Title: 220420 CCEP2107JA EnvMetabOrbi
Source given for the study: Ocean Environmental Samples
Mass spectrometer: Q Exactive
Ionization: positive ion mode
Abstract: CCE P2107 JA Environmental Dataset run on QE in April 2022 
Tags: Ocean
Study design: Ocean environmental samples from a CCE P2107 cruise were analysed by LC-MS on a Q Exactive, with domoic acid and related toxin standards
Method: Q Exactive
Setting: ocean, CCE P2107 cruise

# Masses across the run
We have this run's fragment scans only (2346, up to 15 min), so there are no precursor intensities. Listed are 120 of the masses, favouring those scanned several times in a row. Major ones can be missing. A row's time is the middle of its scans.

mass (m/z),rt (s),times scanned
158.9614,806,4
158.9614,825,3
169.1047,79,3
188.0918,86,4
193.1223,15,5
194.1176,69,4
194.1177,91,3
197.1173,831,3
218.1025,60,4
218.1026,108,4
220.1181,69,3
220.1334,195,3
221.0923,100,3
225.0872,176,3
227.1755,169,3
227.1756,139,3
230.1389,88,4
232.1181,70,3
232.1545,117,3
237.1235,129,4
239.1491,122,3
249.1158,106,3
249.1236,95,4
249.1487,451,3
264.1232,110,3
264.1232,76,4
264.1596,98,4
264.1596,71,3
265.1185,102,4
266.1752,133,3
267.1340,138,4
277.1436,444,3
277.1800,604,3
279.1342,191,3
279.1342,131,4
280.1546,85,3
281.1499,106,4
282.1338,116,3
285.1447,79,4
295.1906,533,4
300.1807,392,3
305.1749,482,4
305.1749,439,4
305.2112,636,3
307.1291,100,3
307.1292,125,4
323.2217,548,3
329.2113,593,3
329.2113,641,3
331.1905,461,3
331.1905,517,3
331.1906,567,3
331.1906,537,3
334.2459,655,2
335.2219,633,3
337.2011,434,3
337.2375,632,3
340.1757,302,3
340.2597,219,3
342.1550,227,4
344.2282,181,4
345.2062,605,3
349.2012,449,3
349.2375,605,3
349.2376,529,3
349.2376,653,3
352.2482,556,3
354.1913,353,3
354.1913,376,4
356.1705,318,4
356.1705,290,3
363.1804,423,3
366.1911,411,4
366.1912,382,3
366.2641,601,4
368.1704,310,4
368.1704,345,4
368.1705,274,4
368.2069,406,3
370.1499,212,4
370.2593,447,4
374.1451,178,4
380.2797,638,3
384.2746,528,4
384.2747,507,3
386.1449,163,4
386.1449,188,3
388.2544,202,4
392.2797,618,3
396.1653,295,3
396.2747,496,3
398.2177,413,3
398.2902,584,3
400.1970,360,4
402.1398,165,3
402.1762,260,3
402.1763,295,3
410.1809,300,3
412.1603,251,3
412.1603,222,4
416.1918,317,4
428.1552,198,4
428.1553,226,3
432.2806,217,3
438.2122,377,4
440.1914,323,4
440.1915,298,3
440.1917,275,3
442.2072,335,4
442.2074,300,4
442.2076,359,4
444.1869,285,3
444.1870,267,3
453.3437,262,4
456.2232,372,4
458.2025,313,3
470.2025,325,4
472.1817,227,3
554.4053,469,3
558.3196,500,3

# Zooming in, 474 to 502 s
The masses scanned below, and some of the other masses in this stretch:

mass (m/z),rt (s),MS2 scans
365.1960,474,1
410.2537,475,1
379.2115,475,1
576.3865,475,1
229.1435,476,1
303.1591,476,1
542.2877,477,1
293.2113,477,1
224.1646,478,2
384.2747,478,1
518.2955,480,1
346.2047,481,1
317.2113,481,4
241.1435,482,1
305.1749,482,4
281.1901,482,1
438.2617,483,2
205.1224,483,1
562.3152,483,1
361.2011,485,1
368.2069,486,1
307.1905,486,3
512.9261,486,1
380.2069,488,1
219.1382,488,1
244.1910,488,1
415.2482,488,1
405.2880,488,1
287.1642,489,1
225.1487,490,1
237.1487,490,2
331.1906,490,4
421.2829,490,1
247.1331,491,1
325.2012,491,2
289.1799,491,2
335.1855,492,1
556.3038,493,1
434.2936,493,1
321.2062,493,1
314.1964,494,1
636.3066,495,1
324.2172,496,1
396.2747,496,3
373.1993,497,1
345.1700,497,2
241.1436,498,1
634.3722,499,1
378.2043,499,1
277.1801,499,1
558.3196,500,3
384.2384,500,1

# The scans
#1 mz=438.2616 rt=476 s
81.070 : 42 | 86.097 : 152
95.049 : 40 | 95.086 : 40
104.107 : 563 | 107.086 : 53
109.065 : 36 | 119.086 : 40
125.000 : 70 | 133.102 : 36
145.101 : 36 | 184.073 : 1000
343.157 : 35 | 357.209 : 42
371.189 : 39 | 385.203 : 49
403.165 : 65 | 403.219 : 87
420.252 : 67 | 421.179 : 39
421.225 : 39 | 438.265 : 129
Level 3: LPC 12:1 | C20H40NO7P | [M+H]+. The chain is known only by its carbons and double bonds.
Peak formulas, by exact mass: 81.070 C6H9+; 86.097 C5H12N+; 95.049 C6H7O+; 95.086 C7H11+; 104.107 C5H14NO+; 107.086 C8H11+; 125.000 C2H6O4P+; 184.073 C5H15NO4P+; 420.252 C20H39NO6P+ (loss of H2O); 438.265 C20H41NO7P+ (precursor)

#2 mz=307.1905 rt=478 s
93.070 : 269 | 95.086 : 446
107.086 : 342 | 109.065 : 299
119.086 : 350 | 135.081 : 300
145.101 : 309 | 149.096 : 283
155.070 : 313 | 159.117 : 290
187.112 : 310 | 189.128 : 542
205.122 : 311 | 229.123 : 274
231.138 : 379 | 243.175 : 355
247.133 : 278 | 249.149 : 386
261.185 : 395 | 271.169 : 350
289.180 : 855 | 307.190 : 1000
Composition C18H27O4+; not identified further.
Peak formulas, by exact mass: 93.070 C7H9+; 95.086 C7H11+; 107.086 C8H11+; 109.065 C7H9O+ (loss of C11H18O3); 119.086 C9H11+ (loss of C9H16O4); 149.096 C10H13O+ (loss of C8H14O3); 155.070 C8H11O3+ (loss of C10H16O); 159.117 C12H15+ (loss of C6H12O4); 187.112 C13H15O+ (loss of C5H12O3); 189.128 C13H17O+ (loss of C5H10O3); 205.122 C13H17O2+ (loss of C5H10O2); 229.123 C15H17O2+; 231.138 C15H19O2+ (loss of C3H8O2); 243.175 C17H23O+ (loss of CH2O2 + H2O); 247.133 C15H19O3+ (loss of C3H8O); 249.149 C15H21O3+ (loss of C3H6O); 261.185 C17H25O2+ (loss of CH2O2); 271.169 C18H23O2+ (loss of 2 H2O); 289.180 C18H25O3+ (loss of H2O); 307.190 C18H27O4+ (precursor)

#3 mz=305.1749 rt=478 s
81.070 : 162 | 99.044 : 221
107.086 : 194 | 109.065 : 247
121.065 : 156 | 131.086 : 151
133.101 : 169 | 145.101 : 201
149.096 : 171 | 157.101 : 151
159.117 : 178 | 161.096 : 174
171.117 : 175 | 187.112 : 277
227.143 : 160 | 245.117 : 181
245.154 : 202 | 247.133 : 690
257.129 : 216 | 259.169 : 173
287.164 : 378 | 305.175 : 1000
Composition C18H25O4+; not identified further.
Peak formulas, by exact mass: 81.070 C6H9+; 99.044 C5H7O2+; 107.086 C8H11+ (loss of C10H14O4); 109.065 C7H9O+ (loss of C11H16O3); 121.065 C8H9O+ (loss of C10H16O3); 149.096 C10H13O+ (loss of C8H12O3); 157.101 C12H13+ (loss of C6H12O4); 159.117 C12H15+ (loss of C6H10O4); 161.096 C11H13O+ (loss of C7H12O3); 171.117 C13H15+ (loss of C5H10O4); 187.112 C13H15O+ (loss of C5H10O3); 227.143 C16H19O+ (loss of C2H6O3); 245.117 C15H17O3+ (loss of C3H8O); 245.154 C16H21O2+ (loss of C2H4O2); 247.133 C15H19O3+ (loss of C3H6O); 259.169 C17H23O2+ (loss of CH2O2); 287.164 C18H23O3+ (loss of H2O); 305.175 C18H25O4+ (precursor)

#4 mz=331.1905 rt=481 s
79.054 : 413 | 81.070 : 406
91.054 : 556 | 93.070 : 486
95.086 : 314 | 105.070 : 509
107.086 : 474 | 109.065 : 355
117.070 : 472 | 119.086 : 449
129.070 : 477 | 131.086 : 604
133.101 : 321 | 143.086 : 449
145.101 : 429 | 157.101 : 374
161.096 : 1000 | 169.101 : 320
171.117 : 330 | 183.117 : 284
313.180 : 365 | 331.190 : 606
Composition C20H27O4+; not identified further.
Peak formulas, by exact mass: 79.054 C6H7+; 81.070 C6H9+; 91.054 C7H7+; 93.070 C7H9+; 95.086 C7H11+; 105.070 C8H9+; 107.086 C8H11+; 109.065 C7H9O+; 117.070 C9H9+; 119.086 C9H11+; 129.070 C10H9+; 143.086 C11H11+ (loss of C9H16O4); 157.101 C12H13+ (loss of C8H14O4); 161.096 C11H13O+ (loss of C9H14O3); 169.101 C13H13+ (loss of C7H14O4); 171.117 C13H15+ (loss of C7H12O4); 183.117 C14H15+ (loss of C6H12O4); 313.180 C20H25O3+ (loss of H2O); 331.190 C20H27O4+ (precursor)

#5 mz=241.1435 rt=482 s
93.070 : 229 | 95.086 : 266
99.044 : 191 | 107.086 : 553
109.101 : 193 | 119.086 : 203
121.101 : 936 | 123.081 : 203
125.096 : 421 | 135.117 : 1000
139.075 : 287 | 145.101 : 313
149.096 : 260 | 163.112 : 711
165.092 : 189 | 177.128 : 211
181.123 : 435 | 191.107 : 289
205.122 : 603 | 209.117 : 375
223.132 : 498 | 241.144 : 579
C13H21O4+; most likely C13H20O4 as [M+H]+. No structure assigned.
Peak formulas, by exact mass: 93.070 C7H9+ (loss of C6H12O4); 95.086 C7H11+ (loss of C6H10O4); 99.044 C5H7O2+ (loss of C8H14O2); 107.086 C8H11+ (loss of C5H10O4); 109.101 C8H13+ (loss of C5H8O4); 119.086 C9H11+ (loss of C4H10O4); 123.081 C8H11O+ (loss of C5H10O3); 125.096 C8H13O+ (loss of C5H8O3); 135.117 C10H15+ (loss of C3H6O4); 139.075 C8H11O2+ (loss of C5H10O2); 149.096 C10H13O+ (loss of C3H8O3); 163.112 C11H15O+ (loss of C2H6O3); 165.092 C10H13O2+ (loss of C3H8O2); 177.128 C12H17O+ (loss of CH2O2 + H2O); 181.123 C11H17O2+ (loss of C2H4O2); 191.107 C12H15O2+; 205.122 C13H17O2+ (loss of 2 H2O); 209.117 C12H17O3+ (loss of CH4O); 241.144 C13H21O4+ (precursor)

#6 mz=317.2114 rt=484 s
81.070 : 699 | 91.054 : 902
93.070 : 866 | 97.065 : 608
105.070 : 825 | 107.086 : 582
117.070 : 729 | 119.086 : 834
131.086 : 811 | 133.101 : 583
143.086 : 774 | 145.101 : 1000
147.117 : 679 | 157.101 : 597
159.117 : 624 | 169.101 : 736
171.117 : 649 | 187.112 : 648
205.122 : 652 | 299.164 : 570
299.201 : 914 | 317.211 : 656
C20H29O3+; most likely C20H28O3 as [M+H]+. No structure assigned.
Peak formulas, by exact mass: 81.070 C6H9+; 91.054 C7H7+; 93.070 C7H9+; 97.065 C6H9O+; 105.070 C8H9+; 107.086 C8H11+; 117.070 C9H9+; 119.086 C9H11+ (loss of C11H18O3); 143.086 C11H11+ (loss of C9H18O3); 147.117 C11H15+ (loss of C9H14O3); 157.101 C12H13+ (loss of C8H16O3); 159.117 C12H15+ (loss of C8H14O3); 169.101 C13H13+ (loss of C7H16O3); 171.117 C13H15+ (loss of C7H14O3); 187.112 C13H15O+ (loss of C7H14O2); 205.122 C13H17O2+ (loss of C7H12O); 299.201 C20H27O2+ (loss of H2O); 317.211 C20H29O3+ (precursor)
Candidates for C20H28O3 [M+H]+, with the chance of each: CCC=CC=COC=CC=CCC=CCC=CCCCC(=O)O, p=6%; CC(C)c1ccc2c(c1)C(O)CC1C(C)(C(=O)O)CCCC21C, p=5%; CCC=CCC=CC=CC=CC1OC(=O)CCCC=CCC1O, p=3%; CC=CC1CC2OC2C1C=CCC=CCC=CCCCC(=O)O, p=3%; none of these, p=83%

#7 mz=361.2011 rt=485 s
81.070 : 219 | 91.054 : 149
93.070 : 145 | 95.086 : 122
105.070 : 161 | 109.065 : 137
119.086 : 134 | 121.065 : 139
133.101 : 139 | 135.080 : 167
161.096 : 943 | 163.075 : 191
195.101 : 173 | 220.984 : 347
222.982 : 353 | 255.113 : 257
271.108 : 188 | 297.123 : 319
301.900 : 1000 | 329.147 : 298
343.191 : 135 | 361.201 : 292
Composition C21H29O5+; not identified further.
Peak formulas, by exact mass: 81.070 C6H9+; 91.054 C7H7+; 93.070 C7H9+; 95.086 C7H11+; 105.070 C8H9+; 109.065 C7H9O+; 119.086 C9H11+; 121.065 C8H9O+; 161.096 C11H13O+; 163.075 C10H11O2+ (loss of C11H18O3); 195.101 C11H15O3+ (loss of C10H14O2); 343.191 C21H27O4+ (loss of H2O); 361.201 C21H29O5+ (precursor)
Candidates for C21H28O5 [M+H]+, with the chance of each: Aldosterone, CC12CCC(=O)C=C1CCC1C2C(O)CC2(C=O)C(C(=O)CO)CCC12, p=7%; CC(=O)C1(O)CCC2(O)C3CCC4=CC(=O)CCC4(C)C3C(=O)CC12C, p=5%; CC12C(=CC(=O)CC1O)CCC1C3CCC(C(=O)CO)C3(C=O)CCC12, p=4%; Cortisone, CC12CCC(=O)C=C1CCC1C2C(=O)CC2(C)C1CCC2(O)C(=O)CO, p=4%; none of these, p=80%

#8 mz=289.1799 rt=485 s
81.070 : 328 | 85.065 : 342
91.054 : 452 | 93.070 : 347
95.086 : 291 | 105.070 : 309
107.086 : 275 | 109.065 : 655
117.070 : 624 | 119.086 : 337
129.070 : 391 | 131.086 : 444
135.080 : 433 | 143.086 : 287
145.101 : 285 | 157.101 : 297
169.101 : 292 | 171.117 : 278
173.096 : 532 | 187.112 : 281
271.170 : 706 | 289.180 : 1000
Composition C18H25O3+; not identified further.
Peak formulas, by exact mass: 81.070 C6H9+; 85.065 C5H9O+; 91.054 C7H7+ (loss of C11H18O3); 93.070 C7H9+ (loss of C11H16O3); 95.086 C7H11+ (loss of C11H14O3); 105.070 C8H9+ (loss of C10H16O3); 107.086 C8H11+ (loss of C10H14O3); 109.065 C7H9O+ (loss of C11H16O2); 117.070 C9H9+ (loss of C9H16O3); 119.086 C9H11+ (loss of C9H14O3); 129.070 C10H9+ (loss of C8H16O3); 143.086 C11H11+ (loss of C7H14O3); 157.101 C12H13+ (loss of C6H12O3); 169.101 C13H13+ (loss of C5H12O3); 171.117 C13H15+ (loss of C5H10O3); 173.096 C12H13O+ (loss of C6H12O2); 187.112 C13H15O+ (loss of C5H10O2); 271.170 C18H23O2+ (loss of H2O); 289.180 C18H25O3+ (precursor)

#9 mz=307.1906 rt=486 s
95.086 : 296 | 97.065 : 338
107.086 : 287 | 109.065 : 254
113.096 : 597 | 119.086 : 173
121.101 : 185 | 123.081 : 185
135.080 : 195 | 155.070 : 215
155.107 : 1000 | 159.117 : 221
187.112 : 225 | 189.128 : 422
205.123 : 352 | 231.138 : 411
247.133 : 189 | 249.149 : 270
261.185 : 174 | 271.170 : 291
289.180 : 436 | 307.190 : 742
Composition C18H27O4+; not identified further.
Peak formulas, by exact mass: 95.086 C7H11+; 97.065 C6H9O+; 107.086 C8H11+; 109.065 C7H9O+ (loss of C11H18O3); 113.096 C7H13O+ (loss of C11H14O3); 119.086 C9H11+ (loss of C9H16O4); 123.081 C8H11O+ (loss of C10H16O3); 155.070 C8H11O3+ (loss of C10H16O); 155.107 C9H15O2+ (loss of C9H12O2); 159.117 C12H15+ (loss of C6H12O4); 187.112 C13H15O+ (loss of C5H12O3); 189.128 C13H17O+ (loss of C5H10O3); 205.123 C13H17O2+ (loss of C5H10O2); 231.138 C15H19O2+ (loss of C3H8O2); 247.133 C15H19O3+ (loss of C3H8O); 249.149 C15H21O3+ (loss of C3H6O); 261.185 C17H25O2+ (loss of CH2O2); 271.170 C18H23O2+ (loss of 2 H2O); 289.180 C18H25O3+ (loss of H2O); 307.190 C18H27O4+ (precursor)

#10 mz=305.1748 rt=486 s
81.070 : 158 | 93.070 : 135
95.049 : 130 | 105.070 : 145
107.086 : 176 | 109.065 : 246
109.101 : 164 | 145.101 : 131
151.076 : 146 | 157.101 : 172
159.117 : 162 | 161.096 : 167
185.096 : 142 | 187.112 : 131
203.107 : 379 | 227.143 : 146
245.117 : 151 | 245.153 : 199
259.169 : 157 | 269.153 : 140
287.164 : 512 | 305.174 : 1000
Level 3: related to the [M+H]+ ion of parthenolide, C=C1C(=O)OC2C1CCC(C)=CCCC1(C)OC21, with +C3H4O (+56.0262 Da). Ion C18H25O4+, neutral C18H24O4. The formula is firmer than the structure.
Peak formulas, by exact mass: 81.070 C6H9+; 93.070 C7H9+; 105.070 C8H9+; 107.086 C8H11+ (loss of C10H14O4); 109.065 C7H9O+ (loss of C11H16O3); 109.101 C8H13+ (loss of C10H12O4); 151.076 C9H11O2+ (loss of C9H14O2); 157.101 C12H13+ (loss of C6H12O4); 159.117 C12H15+ (loss of C6H10O4); 161.096 C11H13O+ (loss of C7H12O3); 185.096 C13H13O+ (loss of C5H12O3); 187.112 C13H15O+ (loss of C5H10O3); 203.107 C13H15O2+ (loss of C5H10O2); 227.143 C16H19O+ (loss of C2H6O3); 245.117 C15H17O3+ (loss of C3H8O); 245.153 C16H21O2+ (loss of C2H4O2); 259.169 C17H23O2+ (loss of CH2O2); 269.153 C18H21O2+ (loss of 2 H2O); 287.164 C18H23O3+ (loss of H2O); 305.174 C18H25O4+ (precursor)

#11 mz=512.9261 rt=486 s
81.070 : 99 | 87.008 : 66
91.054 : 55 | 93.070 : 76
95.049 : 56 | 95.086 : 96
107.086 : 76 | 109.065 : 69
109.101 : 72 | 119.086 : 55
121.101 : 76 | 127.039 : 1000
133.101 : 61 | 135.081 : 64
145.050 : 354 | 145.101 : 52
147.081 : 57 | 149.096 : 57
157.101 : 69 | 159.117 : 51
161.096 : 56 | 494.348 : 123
Fragments with one fitting formula: 161.096 C11H13O+, 159.117 C12H15+, 157.101 C12H13+, 149.096 C10H13O+, 145.050 C6H9O4+, 127.039 C6H7O3+, 119.086 C9H11+, 109.101 C8H13+, 109.065 C7H9O+, 107.086 C8H11+, 95.086 C7H11+, 95.049 C6H7O+, 93.070 C7H9+, 91.054 C7H7+, 87.008 C3H3O3+, 81.070 C6H9+. Formula: undetermined. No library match.

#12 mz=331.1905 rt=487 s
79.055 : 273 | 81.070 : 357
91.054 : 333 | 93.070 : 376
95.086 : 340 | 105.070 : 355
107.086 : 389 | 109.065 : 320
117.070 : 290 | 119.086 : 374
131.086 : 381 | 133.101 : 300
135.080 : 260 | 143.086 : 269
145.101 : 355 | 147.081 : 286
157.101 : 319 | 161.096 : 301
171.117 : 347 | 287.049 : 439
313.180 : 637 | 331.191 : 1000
Composition C20H27O4+; not identified further.
Peak formulas, by exact mass: 79.055 C6H7+; 81.070 C6H9+; 91.054 C7H7+; 93.070 C7H9+; 95.086 C7H11+; 105.070 C8H9+; 107.086 C8H11+; 109.065 C7H9O+; 117.070 C9H9+; 119.086 C9H11+; 143.086 C11H11+ (loss of C9H16O4); 147.081 C10H11O+ (loss of C10H16O3); 157.101 C12H13+ (loss of C8H14O4); 161.096 C11H13O+ (loss of C9H14O3); 171.117 C13H15+ (loss of C7H12O4); 313.180 C20H25O3+ (loss of H2O); 331.191 C20H27O4+ (precursor)

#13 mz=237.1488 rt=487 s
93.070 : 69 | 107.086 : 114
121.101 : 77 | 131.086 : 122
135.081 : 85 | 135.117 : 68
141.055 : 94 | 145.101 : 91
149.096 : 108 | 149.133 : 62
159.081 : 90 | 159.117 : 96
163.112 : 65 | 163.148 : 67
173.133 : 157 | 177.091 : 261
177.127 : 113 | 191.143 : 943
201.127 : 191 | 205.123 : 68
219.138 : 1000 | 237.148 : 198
C14H21O3+; most likely C14H20O3 as [M+H]+. No structure assigned.
Peak formulas, by exact mass: 93.070 C7H9+ (loss of C7H12O3); 107.086 C8H11+ (loss of C6H10O3); 135.117 C10H15+ (loss of C4H6O3); 141.055 C7H9O3+ (loss of C7H12); 149.096 C10H13O+ (loss of C4H8O2); 149.133 C11H17+ (loss of C3H4O3); 159.081 C11H11O+; 159.117 C12H15+ (loss of C2H6O3); 163.112 C11H15O+ (loss of C3H6O2); 163.148 C12H19+ (loss of C2H2O3); 173.133 C13H17+ (loss of CH2O2 + H2O); 177.091 C11H13O2+ (loss of C3H8O); 177.127 C12H17O+ (loss of C2H4O2); 191.143 C13H19O+ (loss of CH2O2); 201.127 C14H17O+ (loss of 2 H2O); 205.123 C13H17O2+ (loss of CH4O); 219.138 C14H19O2+ (loss of H2O); 237.148 C14H21O3+ (precursor)

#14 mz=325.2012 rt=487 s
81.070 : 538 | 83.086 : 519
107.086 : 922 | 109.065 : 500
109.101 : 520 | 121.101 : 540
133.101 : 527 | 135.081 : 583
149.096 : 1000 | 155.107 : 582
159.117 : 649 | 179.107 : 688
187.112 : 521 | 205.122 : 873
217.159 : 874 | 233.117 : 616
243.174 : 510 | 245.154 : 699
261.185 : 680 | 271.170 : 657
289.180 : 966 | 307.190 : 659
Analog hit: Verrucarol | CC1=CC2OC3CC(O)C(C)(C2(CO)CC1)C31CO1 | [M+H]+ | delta +58.0419 | +C3H6O. So [M+H]+ of C18H28O5. The link is tentative.
Peak formulas, by exact mass: 81.070 C6H9+; 107.086 C8H11+; 109.065 C7H9O+; 109.101 C8H13+; 155.107 C9H15O2+ (loss of C9H14O3); 159.117 C12H15+ (loss of C6H14O5); 179.107 C11H15O2+ (loss of C7H14O3); 205.122 C13H17O2+ (loss of C5H12O3); 217.159 C15H21O+ (loss of C3H8O4); 243.174 C17H23O+; 245.154 C16H21O2+; 261.185 C17H25O2+ (loss of CH2O2 + H2O); 271.170 C18H23O2+ (loss of 3 H2O); 289.180 C18H25O3+ (loss of 2 H2O); 307.190 C18H27O4+ (loss of H2O)

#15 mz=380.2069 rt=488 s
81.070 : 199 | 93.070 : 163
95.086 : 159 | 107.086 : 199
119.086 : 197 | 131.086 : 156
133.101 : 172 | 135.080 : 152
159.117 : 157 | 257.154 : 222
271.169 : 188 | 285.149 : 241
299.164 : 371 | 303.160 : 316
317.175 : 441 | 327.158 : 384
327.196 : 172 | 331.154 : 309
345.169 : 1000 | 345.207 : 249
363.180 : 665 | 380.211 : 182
C20H30NO6+; most likely C20H26O6 as [M+NH4]+. No structure assigned.
Peak formulas, by exact mass: 81.070 C6H9+; 93.070 C7H9+; 95.086 C7H11+; 107.086 C8H11+; 119.086 C9H11+; 159.117 C12H15+; 257.154 C17H21O2+ (loss of C3H9NO4); 271.169 C18H23O2+ (loss of C2H7NO4); 285.149 C18H21O3+; 299.164 C19H23O3+; 303.160 C18H23O4+ (loss of C2H7NO2); 317.175 C19H25O4+ (loss of CH5NO2); 331.154 C19H23O5+; 345.169 C20H25O5+ (loss of H2O + NH3); 363.180 C20H27O6+ (loss of NH3); 380.211 C20H30NO6+ (precursor)

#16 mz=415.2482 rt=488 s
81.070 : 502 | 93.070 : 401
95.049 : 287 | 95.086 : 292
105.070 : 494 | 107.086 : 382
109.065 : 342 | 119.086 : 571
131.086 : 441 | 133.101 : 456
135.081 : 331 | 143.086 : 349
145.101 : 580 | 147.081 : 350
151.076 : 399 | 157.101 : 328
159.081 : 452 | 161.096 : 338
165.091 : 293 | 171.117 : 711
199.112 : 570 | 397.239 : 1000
C25H35O5+; most likely C25H34O5 as [M+H]+. No structure assigned.
Peak formulas, by exact mass: 81.070 C6H9+; 93.070 C7H9+; 95.049 C6H7O+; 95.086 C7H11+; 105.070 C8H9+; 107.086 C8H11+; 109.065 C7H9O+; 119.086 C9H11+; 143.086 C11H11+; 147.081 C10H11O+; 151.076 C9H11O2+; 157.101 C12H13+; 159.081 C11H11O+; 161.096 C11H13O+; 165.091 C10H13O2+; 171.117 C13H15+; 199.112 C14H15O+

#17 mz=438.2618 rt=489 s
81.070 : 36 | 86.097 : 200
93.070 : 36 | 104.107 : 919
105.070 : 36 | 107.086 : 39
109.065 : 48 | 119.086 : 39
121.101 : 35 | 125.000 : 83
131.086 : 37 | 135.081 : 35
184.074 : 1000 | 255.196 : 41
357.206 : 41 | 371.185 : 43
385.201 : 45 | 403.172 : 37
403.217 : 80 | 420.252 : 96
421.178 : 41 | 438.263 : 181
[M+H]+ of LPC 12:1, C20H40NO7P (rule-based lipid annotation).
Peak formulas, by exact mass: 86.097 C5H12N+; 104.107 C5H14NO+; 109.065 C7H9O+; 125.000 C2H6O4P+; 184.074 C5H15NO4P+; 255.196 C15H27O3+ (loss of C5H14NO4P); 420.252 C20H39NO6P+ (loss of H2O); 438.263 C20H41NO7P+ (precursor)

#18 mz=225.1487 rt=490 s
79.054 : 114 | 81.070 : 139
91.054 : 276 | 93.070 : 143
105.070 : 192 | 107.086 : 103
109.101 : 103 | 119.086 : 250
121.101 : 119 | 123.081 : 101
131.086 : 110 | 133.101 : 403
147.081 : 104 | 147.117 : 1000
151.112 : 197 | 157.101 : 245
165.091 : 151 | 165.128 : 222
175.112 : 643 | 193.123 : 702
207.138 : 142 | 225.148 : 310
C13H21O3+; most likely C13H20O3 as [M+H]+. No structure assigned.
Peak formulas, by exact mass: 79.054 C6H7+ (loss of C7H14O3); 81.070 C6H9+ (loss of C7H12O3); 91.054 C7H7+ (loss of C6H14O3); 93.070 C7H9+ (loss of C6H12O3); 105.070 C8H9+ (loss of C5H12O3); 107.086 C8H11+ (loss of C5H10O3); 109.101 C8H13+ (loss of C5H8O3); 119.086 C9H11+ (loss of C4H10O3); 123.081 C8H11O+ (loss of C5H10O2); 147.081 C10H11O+; 147.117 C11H15+ (loss of C2H6O3); 151.112 C10H15O+ (loss of C3H6O2); 157.101 C12H13+; 165.091 C10H13O2+ (loss of C3H8O); 165.128 C11H17O+ (loss of C2H4O2); 175.112 C12H15O+; 193.123 C12H17O2+ (loss of CH4O); 207.138 C13H19O2+ (loss of H2O); 225.148 C13H21O3+ (precursor)

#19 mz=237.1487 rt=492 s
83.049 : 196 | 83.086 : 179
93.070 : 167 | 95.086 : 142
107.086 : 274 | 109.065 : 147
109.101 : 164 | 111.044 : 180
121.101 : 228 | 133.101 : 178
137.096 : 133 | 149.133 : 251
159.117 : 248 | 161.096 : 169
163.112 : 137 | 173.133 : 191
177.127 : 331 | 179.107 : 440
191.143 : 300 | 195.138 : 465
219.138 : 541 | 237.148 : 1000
Composition C14H21O3+; not identified further.
Peak formulas, by exact mass: 83.049 C5H7O+ (loss of C9H14O2); 83.086 C6H11+ (loss of C8H10O3); 93.070 C7H9+ (loss of C7H12O3); 95.086 C7H11+ (loss of C7H10O3); 107.086 C8H11+ (loss of C6H10O3); 109.065 C7H9O+ (loss of C7H12O2); 109.101 C8H13+ (loss of C6H8O3); 111.044 C6H7O2+ (loss of C8H14O); 137.096 C9H13O+ (loss of C5H8O2); 149.133 C11H17+ (loss of C3H4O3); 159.117 C12H15+ (loss of C2H6O3); 161.096 C11H13O+ (loss of C3H8O2); 163.112 C11H15O+ (loss of C3H6O2); 173.133 C13H17+ (loss of CH2O2 + H2O); 177.127 C12H17O+ (loss of C2H4O2); 179.107 C11H15O2+ (loss of C3H6O); 191.143 C13H19O+ (loss of CH2O2); 195.138 C12H19O2+ (loss of C2H2O); 219.138 C14H19O2+ (loss of H2O); 237.148 C14H21O3+ (precursor)

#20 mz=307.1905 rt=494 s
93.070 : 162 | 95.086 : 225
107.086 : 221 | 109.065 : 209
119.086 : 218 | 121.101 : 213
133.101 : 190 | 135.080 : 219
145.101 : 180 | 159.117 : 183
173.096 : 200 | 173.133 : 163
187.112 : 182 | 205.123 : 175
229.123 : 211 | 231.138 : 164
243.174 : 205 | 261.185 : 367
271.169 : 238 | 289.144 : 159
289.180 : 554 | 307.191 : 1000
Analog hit: parthenolide | C=C1C(=O)OC2C1CCC(C)=CCCC1(C)OC21 | [M+H]+ | delta +58.0419 | +C3H6O. That gives C18H26O4 ([M+H]+). The formula is firmer than the structure.
Peak formulas, by exact mass: 93.070 C7H9+; 95.086 C7H11+; 107.086 C8H11+; 109.065 C7H9O+ (loss of C11H18O3); 119.086 C9H11+ (loss of C9H16O4); 159.117 C12H15+ (loss of C6H12O4); 173.096 C12H13O+ (loss of C6H14O3); 187.112 C13H15O+ (loss of C5H12O3); 205.123 C13H17O2+ (loss of C5H10O2); 229.123 C15H17O2+; 231.138 C15H19O2+ (loss of C3H8O2); 243.174 C17H23O+ (loss of CH2O2 + H2O); 261.185 C17H25O2+ (loss of CH2O2); 271.169 C18H23O2+ (loss of 2 H2O); 289.180 C18H25O3+ (loss of H2O); 307.191 C18H27O4+ (precursor)

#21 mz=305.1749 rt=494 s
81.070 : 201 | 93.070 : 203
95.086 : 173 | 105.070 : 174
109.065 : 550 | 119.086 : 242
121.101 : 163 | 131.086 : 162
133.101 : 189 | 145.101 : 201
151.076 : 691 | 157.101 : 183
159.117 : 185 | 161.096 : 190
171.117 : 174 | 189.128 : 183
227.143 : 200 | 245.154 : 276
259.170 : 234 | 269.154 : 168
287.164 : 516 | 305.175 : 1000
Composition C18H25O4+; not identified further.
Peak formulas, by exact mass: 81.070 C6H9+; 93.070 C7H9+; 95.086 C7H11+; 105.070 C8H9+; 109.065 C7H9O+ (loss of C11H16O3); 119.086 C9H11+ (loss of C9H14O4); 151.076 C9H11O2+ (loss of C9H14O2); 157.101 C12H13+ (loss of C6H12O4); 159.117 C12H15+ (loss of C6H10O4); 161.096 C11H13O+ (loss of C7H12O3); 171.117 C13H15+ (loss of C5H10O4); 189.128 C13H17O+ (loss of C5H8O3); 227.143 C16H19O+ (loss of C2H6O3); 245.154 C16H21O2+ (loss of C2H4O2); 259.170 C17H23O2+ (loss of CH2O2); 269.154 C18H21O2+ (loss of 2 H2O); 287.164 C18H23O3+ (loss of H2O); 305.175 C18H25O4+ (precursor)

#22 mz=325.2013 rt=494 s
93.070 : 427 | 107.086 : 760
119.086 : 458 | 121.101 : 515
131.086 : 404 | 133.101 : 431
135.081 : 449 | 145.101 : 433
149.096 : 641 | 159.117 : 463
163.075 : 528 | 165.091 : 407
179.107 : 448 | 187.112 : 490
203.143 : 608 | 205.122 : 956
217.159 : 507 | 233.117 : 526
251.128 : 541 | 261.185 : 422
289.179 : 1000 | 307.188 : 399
Composition C18H29O5+; not identified further.
Peak formulas, by exact mass: 93.070 C7H9+; 107.086 C8H11+; 119.086 C9H11+; 149.096 C10H13O+ (loss of C8H16O4); 159.117 C12H15+ (loss of C6H14O5); 163.075 C10H11O2+ (loss of C8H18O3); 165.091 C10H13O2+ (loss of C8H16O3); 179.107 C11H15O2+ (loss of C7H14O3); 203.143 C14H19O+ (loss of C4H10O4); 205.122 C13H17O2+ (loss of C5H12O3); 217.159 C15H21O+ (loss of C3H8O4); 251.128 C14H19O4+ (loss of C4H10O); 261.185 C17H25O2+ (loss of CH2O2 + H2O); 289.179 C18H25O3+ (loss of 2 H2O)

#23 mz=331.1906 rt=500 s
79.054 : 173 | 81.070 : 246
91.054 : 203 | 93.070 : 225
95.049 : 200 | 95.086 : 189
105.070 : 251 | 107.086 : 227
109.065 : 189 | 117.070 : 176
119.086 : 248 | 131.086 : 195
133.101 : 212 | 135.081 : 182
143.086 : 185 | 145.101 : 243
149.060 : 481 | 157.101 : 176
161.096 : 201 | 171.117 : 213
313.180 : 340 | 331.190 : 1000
Composition C20H27O4+; not identified further.
Peak formulas, by exact mass: 79.054 C6H7+; 81.070 C6H9+; 91.054 C7H7+; 93.070 C7H9+; 95.049 C6H7O+; 95.086 C7H11+; 105.070 C8H9+; 107.086 C8H11+; 109.065 C7H9O+; 117.070 C9H9+; 119.086 C9H11+; 143.086 C11H11+ (loss of C9H16O4); 149.060 C9H9O2+ (loss of C11H18O2); 157.101 C12H13+ (loss of C8H14O4); 161.096 C11H13O+ (loss of C9H14O3); 171.117 C13H15+ (loss of C7H12O4); 313.180 C20H25O3+ (loss of H2O); 331.190 C20H27O4+ (precursor)

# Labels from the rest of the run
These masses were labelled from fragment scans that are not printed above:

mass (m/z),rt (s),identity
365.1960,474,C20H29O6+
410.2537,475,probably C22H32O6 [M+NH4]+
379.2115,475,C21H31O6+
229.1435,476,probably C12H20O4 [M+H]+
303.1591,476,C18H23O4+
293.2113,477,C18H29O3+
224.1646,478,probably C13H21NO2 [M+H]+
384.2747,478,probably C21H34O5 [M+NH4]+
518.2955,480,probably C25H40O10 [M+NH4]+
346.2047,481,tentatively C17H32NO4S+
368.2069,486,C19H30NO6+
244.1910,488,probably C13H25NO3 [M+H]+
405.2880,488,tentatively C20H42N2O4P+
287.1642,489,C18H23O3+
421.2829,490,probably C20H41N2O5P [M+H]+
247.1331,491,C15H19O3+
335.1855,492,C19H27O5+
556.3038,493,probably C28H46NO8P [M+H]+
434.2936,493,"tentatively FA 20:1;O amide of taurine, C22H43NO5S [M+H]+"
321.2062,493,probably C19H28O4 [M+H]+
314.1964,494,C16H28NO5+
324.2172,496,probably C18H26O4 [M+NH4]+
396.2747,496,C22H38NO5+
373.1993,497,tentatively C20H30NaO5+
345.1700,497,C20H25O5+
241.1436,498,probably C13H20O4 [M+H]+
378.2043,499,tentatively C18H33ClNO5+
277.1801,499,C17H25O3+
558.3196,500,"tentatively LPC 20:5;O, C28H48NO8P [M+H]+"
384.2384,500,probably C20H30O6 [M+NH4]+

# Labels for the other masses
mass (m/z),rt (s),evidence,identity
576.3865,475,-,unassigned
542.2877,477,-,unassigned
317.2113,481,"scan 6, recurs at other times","probably C20H28O3 [M+H]+ (perhaps background, or a peak's tail)"
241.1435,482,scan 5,probably C13H20O4 [M+H]+
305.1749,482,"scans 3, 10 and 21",probably C18H24O4 [M+H]+
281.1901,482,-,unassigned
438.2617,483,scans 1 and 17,"LPC 12:1, C20H40NO7P [M+H]+"
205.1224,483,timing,probably [M+H-2H2O]+ of the molecule that gives 241.1435 (C13H20O4)
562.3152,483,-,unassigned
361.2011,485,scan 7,C21H29O5+
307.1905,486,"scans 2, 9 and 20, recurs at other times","probably C18H26O4 [M+H]+ (perhaps background, or a peak's tail)"
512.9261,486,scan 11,unassigned
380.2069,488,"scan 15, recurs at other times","probably C20H26O6 [M+NH4]+ (perhaps background, or a peak's tail)"
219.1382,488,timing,probably [M+H-H2O]+ of the molecule that gives 237.1487 (C14H20O3)
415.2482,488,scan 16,probably C25H34O5 [M+H]+
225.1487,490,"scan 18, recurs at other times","probably C13H20O3 [M+H]+ (perhaps background, or a peak's tail)"
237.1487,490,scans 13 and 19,probably C14H20O3 [M+H]+
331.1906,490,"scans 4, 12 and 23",C20H27O4+
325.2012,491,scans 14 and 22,probably C18H28O5 [M+H]+
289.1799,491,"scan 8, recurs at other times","C18H25O3+ (perhaps background, or a peak's tail)"
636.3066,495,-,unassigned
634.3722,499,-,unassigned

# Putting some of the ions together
- At 482 s, 2 masses probably come from one molecule, C13H20O4: 241.1435 [M+H]+ and 205.1224 [M+H-2H2O]+.
- At 490 s, 2 masses probably come from one molecule, C14H20O3: 237.1487 [M+H]+ and 219.1382 [M+H-H2O]+.